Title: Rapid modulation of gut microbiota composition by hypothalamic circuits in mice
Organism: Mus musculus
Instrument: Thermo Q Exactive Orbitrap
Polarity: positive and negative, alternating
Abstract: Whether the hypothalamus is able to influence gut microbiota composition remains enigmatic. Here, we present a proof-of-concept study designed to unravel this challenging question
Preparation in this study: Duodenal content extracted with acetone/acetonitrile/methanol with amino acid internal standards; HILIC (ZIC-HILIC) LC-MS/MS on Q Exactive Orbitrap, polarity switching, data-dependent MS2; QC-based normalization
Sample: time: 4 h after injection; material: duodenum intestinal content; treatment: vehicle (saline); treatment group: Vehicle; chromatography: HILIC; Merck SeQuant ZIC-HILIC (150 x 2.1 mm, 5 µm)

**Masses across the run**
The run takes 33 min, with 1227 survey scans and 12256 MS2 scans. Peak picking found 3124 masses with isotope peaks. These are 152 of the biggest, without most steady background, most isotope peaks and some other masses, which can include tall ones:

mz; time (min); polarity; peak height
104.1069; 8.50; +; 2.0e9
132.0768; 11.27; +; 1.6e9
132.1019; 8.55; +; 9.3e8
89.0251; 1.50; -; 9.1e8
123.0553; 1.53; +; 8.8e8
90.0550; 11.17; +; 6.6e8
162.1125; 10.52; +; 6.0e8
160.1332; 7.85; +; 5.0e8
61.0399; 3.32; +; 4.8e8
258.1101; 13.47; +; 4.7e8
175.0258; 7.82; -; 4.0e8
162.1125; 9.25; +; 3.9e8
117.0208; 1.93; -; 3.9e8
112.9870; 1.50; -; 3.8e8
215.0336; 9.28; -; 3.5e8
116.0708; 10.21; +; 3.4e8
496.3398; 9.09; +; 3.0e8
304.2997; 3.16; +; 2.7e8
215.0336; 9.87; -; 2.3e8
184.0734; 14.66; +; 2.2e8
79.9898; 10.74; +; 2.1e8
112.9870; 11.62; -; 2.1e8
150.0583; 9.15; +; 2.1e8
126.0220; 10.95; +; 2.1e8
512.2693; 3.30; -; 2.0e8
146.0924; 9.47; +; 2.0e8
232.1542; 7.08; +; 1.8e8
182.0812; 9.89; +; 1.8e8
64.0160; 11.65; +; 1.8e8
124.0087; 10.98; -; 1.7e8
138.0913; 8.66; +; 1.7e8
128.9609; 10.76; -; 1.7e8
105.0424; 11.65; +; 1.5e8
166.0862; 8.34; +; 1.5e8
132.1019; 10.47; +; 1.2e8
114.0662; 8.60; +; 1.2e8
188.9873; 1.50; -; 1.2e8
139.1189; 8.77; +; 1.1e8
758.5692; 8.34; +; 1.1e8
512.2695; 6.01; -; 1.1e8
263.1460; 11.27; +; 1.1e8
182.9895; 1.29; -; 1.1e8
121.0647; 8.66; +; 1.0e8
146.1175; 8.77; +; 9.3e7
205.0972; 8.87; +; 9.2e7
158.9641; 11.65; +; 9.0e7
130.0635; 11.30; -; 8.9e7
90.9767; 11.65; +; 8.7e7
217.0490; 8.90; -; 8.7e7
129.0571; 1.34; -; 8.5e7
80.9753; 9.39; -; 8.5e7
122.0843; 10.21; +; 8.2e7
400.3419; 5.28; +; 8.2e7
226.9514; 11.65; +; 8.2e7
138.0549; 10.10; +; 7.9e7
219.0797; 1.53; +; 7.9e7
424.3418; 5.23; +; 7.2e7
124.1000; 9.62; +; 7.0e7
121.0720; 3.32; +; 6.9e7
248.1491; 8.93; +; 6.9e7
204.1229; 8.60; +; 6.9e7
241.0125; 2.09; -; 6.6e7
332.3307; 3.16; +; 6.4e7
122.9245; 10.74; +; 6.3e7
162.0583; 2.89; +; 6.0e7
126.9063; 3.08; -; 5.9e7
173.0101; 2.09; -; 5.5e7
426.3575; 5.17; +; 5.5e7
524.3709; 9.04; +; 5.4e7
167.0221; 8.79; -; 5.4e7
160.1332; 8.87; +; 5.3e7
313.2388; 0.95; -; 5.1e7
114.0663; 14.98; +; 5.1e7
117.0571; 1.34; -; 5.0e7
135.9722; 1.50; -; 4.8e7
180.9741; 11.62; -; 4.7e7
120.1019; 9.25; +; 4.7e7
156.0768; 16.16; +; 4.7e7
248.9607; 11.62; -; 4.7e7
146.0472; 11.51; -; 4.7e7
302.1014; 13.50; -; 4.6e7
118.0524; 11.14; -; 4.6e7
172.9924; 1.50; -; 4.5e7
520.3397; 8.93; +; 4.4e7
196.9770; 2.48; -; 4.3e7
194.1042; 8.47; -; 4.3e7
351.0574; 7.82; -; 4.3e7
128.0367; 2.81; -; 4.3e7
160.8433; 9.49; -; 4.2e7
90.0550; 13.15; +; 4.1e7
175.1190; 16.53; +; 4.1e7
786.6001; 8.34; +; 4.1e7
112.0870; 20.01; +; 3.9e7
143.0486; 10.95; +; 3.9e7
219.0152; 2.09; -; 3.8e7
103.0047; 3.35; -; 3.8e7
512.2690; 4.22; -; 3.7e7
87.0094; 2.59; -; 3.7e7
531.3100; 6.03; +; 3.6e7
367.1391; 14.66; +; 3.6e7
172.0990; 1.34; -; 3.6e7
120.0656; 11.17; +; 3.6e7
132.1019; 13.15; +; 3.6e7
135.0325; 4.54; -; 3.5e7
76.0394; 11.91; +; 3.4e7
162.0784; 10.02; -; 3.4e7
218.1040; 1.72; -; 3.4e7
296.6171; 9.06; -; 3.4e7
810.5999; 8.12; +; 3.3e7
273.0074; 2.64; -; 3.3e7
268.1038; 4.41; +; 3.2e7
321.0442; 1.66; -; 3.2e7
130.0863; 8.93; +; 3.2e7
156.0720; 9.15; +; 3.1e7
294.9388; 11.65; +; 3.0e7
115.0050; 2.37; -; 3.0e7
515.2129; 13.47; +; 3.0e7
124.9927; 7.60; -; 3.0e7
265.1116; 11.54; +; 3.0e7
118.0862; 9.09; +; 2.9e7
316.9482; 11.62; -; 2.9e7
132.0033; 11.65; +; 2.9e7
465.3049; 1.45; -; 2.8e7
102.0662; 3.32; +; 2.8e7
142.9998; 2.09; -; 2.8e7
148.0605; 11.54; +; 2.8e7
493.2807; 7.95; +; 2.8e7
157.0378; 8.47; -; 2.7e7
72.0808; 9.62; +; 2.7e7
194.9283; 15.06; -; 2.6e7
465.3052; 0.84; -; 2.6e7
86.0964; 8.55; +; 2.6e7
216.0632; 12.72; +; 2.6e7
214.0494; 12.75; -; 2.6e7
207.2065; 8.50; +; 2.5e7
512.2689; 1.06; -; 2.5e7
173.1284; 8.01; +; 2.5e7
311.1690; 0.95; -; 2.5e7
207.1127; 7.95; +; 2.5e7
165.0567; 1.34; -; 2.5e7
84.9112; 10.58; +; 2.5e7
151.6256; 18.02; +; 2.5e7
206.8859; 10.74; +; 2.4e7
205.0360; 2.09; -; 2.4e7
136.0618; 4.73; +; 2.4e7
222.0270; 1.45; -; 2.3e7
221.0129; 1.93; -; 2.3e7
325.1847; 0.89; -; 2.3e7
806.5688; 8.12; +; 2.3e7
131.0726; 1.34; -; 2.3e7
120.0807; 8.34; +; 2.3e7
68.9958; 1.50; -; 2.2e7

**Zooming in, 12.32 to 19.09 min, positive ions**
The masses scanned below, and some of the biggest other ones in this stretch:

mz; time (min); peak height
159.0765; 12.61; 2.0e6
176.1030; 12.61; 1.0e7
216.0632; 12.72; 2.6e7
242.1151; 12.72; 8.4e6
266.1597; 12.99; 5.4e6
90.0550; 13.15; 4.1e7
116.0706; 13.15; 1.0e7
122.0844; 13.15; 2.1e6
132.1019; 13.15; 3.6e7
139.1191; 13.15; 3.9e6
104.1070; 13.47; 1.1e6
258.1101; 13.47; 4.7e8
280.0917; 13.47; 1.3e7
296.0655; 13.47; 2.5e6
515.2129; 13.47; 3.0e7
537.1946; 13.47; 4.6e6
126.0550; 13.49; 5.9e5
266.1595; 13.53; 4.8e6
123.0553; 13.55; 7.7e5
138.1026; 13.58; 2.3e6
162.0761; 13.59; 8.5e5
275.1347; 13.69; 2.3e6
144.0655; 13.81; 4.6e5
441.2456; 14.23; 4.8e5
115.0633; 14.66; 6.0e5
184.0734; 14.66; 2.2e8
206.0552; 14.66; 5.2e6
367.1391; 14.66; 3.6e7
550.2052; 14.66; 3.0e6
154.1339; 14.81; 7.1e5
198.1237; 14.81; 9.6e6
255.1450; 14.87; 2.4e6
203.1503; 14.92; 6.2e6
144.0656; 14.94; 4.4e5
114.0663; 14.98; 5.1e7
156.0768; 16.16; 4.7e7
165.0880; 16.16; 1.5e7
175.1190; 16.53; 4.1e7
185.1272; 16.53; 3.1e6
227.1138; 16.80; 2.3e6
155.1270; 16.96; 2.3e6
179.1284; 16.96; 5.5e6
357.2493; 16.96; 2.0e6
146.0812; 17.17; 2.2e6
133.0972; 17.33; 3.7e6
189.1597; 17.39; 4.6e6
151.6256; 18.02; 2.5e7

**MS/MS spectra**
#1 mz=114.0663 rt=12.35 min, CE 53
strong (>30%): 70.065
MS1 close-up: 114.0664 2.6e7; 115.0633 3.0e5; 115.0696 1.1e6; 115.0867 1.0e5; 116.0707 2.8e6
Ion formula C4H8N3O+; adduct and structure open.

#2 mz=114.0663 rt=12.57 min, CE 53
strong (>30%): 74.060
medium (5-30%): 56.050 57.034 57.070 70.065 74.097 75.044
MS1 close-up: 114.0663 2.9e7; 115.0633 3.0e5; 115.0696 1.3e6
Ion formula C4H8N3O+; adduct and structure open. This scan alone may not settle the call.
Fragment ions: 56.050: C3H6N+; 57.034: C3H5O+; 74.060: C3H8NO+

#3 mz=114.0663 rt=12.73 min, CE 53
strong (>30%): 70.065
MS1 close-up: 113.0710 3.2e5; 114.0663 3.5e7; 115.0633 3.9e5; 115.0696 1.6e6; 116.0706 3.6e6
Ion C4H8N3O+, likely [M+H]+ of C4H7N3O; structure open.

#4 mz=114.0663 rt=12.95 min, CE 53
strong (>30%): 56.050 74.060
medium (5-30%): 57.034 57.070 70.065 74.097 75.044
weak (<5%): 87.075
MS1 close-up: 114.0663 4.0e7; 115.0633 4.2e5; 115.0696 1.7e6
Ion formula C4H8N3O+; adduct and structure open. This scan alone may not settle the call.
Fragment ions: 56.050: C3H6N+; 57.034: C3H5O+; 74.060: C3H8NO+

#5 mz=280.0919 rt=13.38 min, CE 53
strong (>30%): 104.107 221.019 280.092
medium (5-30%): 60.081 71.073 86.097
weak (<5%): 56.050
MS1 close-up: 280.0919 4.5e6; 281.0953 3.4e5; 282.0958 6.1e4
[M+Na]+, C8H20NO6P, C[N+](C)(C)CCOP(=O)([O-])OCC(O)CO, Glycero-3-phosphocholine [level 2].
Fragment ions: 60.081: C3H10N+ protonated trimethylamine; 86.097: C5H12N+; 104.107: C5H14NO+ choline; 221.019: C5H11NaO6P+ (piece *CCOP(=O)([O-])OCC(O)CO); 280.092: precursor

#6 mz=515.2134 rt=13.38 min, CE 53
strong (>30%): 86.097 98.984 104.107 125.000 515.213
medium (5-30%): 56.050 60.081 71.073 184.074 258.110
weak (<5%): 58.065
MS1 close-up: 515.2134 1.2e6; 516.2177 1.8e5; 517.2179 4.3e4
Comes out with scan 5, and the two masses fit one molecule, C8H20NO6P, as [M+Na]+ there and [2M+H]+ here. The ion is then C16H41N2O12P2+.
Fragment ions: 56.050: C3H6N+; 58.065: C3H8N+; 60.081: C3H10N+; 86.097: C5H12N+; 98.984: H4O4P+; 104.107: C5H14NO+; 125.000: C2H6O4P+; 184.074: C5H15NO4P+; 258.110: C8H21NO6P+; 515.213: precursor

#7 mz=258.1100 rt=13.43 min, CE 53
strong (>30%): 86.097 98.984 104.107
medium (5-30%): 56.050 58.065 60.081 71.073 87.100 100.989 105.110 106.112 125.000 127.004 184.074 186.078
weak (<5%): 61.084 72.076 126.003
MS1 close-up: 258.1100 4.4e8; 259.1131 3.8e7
Comes out with scan 5, and the two masses fit one molecule, C8H20NO6P, as [M+Na]+ there and [M+H]+ here. Going by this scan only: Level 3: C8H21NO6P | [M]+ | Glycero-3-phosphocholine or isomer | C(O)C(O)COP(=O)(O)OCC[N+](C)(C)C.
Fragment ions: 56.050: C3H6N+; 58.065: C3H8N+; 60.081: C3H10N+; 86.097: C5H12N+; 98.984: H4O4P+; 104.107: C5H14NO+; 125.000: C2H6O4P+; 184.074: C5H15NO4P+

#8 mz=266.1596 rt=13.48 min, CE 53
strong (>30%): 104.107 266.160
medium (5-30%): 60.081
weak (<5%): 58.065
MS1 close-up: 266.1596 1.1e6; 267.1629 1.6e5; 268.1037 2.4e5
Ion formula C11H24NO6+; adduct and structure open.
Fragment ions: 58.065: C3H8N+; 60.081: C3H10N+; 104.107: C5H14NO+; 266.160: precursor

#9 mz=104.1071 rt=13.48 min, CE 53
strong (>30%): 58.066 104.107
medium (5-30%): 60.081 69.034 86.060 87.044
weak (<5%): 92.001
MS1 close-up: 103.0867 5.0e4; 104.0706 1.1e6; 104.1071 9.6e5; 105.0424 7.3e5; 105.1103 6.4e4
Ion formula C5H14NO+; adduct and structure open. Possibly formed in the source.
Fragment ions: 58.066: C3H8N+; 60.081: C3H10N+; 104.107: precursor

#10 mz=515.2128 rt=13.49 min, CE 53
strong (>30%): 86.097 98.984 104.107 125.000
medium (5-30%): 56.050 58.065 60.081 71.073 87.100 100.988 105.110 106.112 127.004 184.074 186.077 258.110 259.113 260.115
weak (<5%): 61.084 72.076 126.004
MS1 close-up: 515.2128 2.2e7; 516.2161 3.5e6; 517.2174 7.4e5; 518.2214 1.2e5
Elutes with scan 5, and the two masses fit one molecule, C8H20NO6P, as [M+Na]+ there and [2M+H]+ here. The ion is then C16H41N2O12P2+.
Fragment ions: 56.050: C3H6N+; 58.065: C3H8N+; 60.081: C3H10N+; 86.097: C5H12N+; 98.984: H4O4P+; 104.107: C5H14NO+; 125.000: C2H6O4P+; 184.074: C5H15NO4P+; 258.110: C8H21NO6P+; 260.115: C14H16N2O3+•

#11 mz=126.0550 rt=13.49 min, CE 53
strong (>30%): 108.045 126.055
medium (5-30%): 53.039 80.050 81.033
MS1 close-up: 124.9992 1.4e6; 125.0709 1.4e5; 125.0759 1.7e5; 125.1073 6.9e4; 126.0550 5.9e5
Ion C6H8NO2+, likely [M+H]+ of C6H7NO2; structure open.
Candidates for C6H7NO2 [M+H]+, with the chance of each: 4-Aminocatechol, Nc1ccc(O)c(O)c1 6%; 3-aminobenzene-1,2-diol, Nc1cccc(O)c1O 4%; other 90%
Fragment ions: 53.039: C4H5+; 80.050: C5H6N+; 81.033: C5H5O+; 108.045: C6H6NO+; 126.055: precursor

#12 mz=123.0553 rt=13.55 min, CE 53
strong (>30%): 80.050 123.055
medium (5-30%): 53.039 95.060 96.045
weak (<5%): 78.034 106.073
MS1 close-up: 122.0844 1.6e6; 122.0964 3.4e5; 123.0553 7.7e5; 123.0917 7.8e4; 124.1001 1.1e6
Ion formula C6H7N2O+; adduct and structure open. Likely class: Pyridines and derivatives.
Fragment ions: 53.039: C4H5+; 78.034: C5H4N+; 80.050: C5H6N+; 95.060: C5H7N2+; 96.045: C5H6NO+; 123.055: precursor

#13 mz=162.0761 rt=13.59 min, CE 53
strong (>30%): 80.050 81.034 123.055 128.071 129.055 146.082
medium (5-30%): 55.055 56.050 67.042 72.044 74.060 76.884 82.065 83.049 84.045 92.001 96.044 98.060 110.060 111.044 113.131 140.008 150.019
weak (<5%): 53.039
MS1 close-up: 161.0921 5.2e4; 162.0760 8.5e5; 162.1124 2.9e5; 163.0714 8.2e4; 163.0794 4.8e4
Ion formula C6H12NO4+; adduct and structure open. This scan alone may not settle the call.

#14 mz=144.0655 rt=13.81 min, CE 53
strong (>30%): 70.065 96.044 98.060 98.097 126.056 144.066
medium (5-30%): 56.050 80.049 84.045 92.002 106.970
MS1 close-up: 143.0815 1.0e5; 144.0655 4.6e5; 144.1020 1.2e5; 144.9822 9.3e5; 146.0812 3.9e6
Ion formula C6H10NO3+; adduct and structure open.
Fragment ions: 56.050: C3H6N+; 70.065: C4H8N+; 80.049: C5H6N+; 84.045: C4H6NO+; 96.044: C5H6NO+; 98.060: C5H8NO+; 126.056: C6H8NO2+; 144.066: precursor

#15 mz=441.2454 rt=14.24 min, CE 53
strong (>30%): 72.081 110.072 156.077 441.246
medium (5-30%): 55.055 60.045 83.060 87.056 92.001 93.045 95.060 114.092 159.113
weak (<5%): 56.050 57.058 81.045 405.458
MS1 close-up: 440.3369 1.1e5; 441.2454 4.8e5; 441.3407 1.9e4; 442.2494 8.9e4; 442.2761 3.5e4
Candidate ion formulas, none certain: C19H33N6O6+ 0.60. If right, neutral C19H32N6O6, [M+H]+. Assuming C19H33N6O6+: fragment formulas: 159.113 C7H15N2O2+, 156.077 C6H10N3O2+, 114.092 C6H12NO+, 110.072 C5H8N3+, 95.060 C5H7N2+, 93.045 C5H5N2+, 87.056 C3H7N2O+, 83.060 C4H7N2+, 81.045 C4H5N2+, 72.081 C4H10N+, 60.045 C2H6NO+, 56.050 C3H6N+, 55.055 C4H7+.

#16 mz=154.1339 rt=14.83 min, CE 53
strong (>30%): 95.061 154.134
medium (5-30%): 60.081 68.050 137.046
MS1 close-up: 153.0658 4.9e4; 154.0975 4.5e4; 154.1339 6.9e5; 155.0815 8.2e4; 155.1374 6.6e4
Tentatively 2-(1H-imidazol-5-yl)ethyl-trimethylazanium, C[N+](C)(C)CCc1cnc[nH]1 (C8H16N3, [M]+).
Candidates for C8H16N3 [M]+, with the chance of each: 2-(1H-imidazol-5-yl)ethyl-trimethylazanium, C[N+](C)(C)CCc1cnc[nH]1 63%; other 37%
Fragment ions: 60.081: C3H10N+; 68.050: C4H6N+; 95.061: C5H7N2+; 154.134: precursor

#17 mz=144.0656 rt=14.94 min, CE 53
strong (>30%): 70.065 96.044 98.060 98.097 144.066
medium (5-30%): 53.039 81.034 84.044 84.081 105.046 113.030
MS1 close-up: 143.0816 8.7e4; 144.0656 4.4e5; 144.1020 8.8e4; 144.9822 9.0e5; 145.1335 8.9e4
Ion formula C6H10NO3+; adduct and structure open.
Fragment ions: 53.039: C4H5+; 70.065: C4H8N+; 81.034: C5H5O+; 84.044: C4H6NO+; 96.044: C5H6NO+; 98.060: C5H8NO+; 144.066: precursor

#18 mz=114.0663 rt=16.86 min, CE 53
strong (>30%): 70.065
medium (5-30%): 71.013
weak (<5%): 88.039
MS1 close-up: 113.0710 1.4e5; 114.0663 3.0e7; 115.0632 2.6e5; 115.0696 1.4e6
Ion C4H8N3O+, likely [M+H]+ of C4H7N3O; structure open.

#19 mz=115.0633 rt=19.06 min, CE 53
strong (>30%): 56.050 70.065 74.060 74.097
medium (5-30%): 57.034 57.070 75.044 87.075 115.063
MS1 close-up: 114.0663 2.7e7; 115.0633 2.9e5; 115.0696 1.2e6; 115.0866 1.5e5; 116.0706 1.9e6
Small ions: 75.044 C3H7O2+, 74.060 C3H8NO+, 70.065 C4H8N+, 57.070 C4H9+, 57.034 C3H5O+, 56.050 C3H6N+. Possible markers: 70.065 (proline immonium). The spectrum may be mixed.

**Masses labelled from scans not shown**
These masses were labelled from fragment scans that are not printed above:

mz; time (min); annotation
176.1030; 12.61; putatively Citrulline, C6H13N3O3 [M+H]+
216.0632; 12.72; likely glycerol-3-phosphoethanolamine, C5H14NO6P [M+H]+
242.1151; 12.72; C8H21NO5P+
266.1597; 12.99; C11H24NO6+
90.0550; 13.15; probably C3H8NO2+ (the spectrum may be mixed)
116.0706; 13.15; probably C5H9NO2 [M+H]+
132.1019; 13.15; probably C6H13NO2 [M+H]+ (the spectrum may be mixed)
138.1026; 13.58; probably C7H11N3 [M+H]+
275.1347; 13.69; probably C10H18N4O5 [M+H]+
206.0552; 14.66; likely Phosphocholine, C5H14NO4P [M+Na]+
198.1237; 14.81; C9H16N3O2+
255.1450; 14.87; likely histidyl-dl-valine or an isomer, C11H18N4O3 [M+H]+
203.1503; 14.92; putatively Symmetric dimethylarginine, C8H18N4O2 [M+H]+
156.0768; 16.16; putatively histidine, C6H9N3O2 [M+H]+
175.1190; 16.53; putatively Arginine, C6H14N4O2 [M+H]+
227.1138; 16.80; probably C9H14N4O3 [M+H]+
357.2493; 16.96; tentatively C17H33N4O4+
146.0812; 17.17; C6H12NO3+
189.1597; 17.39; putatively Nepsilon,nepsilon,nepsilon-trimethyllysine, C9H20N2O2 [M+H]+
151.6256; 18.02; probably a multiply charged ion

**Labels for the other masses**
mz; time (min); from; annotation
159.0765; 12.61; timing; probably [M+H-NH3]+ of the molecule that gives 176.1030 (putatively Citrulline)
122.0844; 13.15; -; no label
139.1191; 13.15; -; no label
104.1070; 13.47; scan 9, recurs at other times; C5H14NO+ (perhaps background, or a peak's tail)
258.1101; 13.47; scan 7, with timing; tentatively Glycero-3-phosphocholine or an isomer, C8H21NO6P [M]+, though it may just be [M+H]+ of the molecule that gives 280.0917 (putatively Glycero-3-phosphocholine)
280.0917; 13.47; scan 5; putatively Glycero-3-phosphocholine, C8H20NO6P [M+Na]+
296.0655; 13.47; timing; probably [M+K]+ of the molecule that gives 280.0917 (putatively Glycero-3-phosphocholine)
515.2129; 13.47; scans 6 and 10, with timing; probably [2M+H]+ of the molecule that gives 280.0917 (putatively Glycero-3-phosphocholine)
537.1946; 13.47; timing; probably [2M+Na]+ of the molecule that gives 280.0917 (putatively Glycero-3-phosphocholine)
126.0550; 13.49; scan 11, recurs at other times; probably C6H7NO2 [M+H]+ (perhaps background, or a peak's tail)
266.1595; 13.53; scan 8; C11H24NO6+
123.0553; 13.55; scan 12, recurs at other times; C6H7N2O+ (perhaps background, or a peak's tail)
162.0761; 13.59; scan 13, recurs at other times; probably C6H12NO4+ (perhaps background, or a peak's tail)
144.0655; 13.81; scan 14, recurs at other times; C6H10NO3+ (perhaps background, or a peak's tail)
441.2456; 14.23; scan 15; no label
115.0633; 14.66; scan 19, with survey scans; probably an isotope peak of 114.0663
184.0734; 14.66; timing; probably [M+H]+ of the molecule that gives 206.0552 (likely Phosphocholine)
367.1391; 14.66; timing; probably [2M+H]+ of the molecule that gives 206.0552 (likely Phosphocholine)
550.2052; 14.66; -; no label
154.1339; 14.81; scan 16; tentatively 2-(1H-imidazol-5-yl)ethyl-trimethylazanium, C8H16N3 [M]+
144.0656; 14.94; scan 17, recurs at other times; C6H10NO3+ (perhaps background, or a peak's tail)
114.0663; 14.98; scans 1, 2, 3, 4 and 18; probably C4H7N3O [M+H]+
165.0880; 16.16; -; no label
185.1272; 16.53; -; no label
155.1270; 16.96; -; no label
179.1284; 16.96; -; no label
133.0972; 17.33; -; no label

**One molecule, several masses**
- At 12.61 min, 2 masses probably come from one molecule, putatively Citrulline (C6H13N3O3): 176.1030 [M+H]+ and 159.0765 [M+H-NH3]+.
- At 13.47 min, 4 masses probably come from one molecule, putatively Glycero-3-phosphocholine (C8H20NO6P): 280.0917 [M+Na]+, 296.0655 [M+K]+, 515.2129 [2M+H]+ and 537.1946 [2M+Na]+.
- At 14.66 min, 3 masses probably come from one molecule, likely Phosphocholine (C5H14NO4P): 206.0552 [M+Na]+, 184.0734 [M+H]+ and 367.1391 [2M+H]+.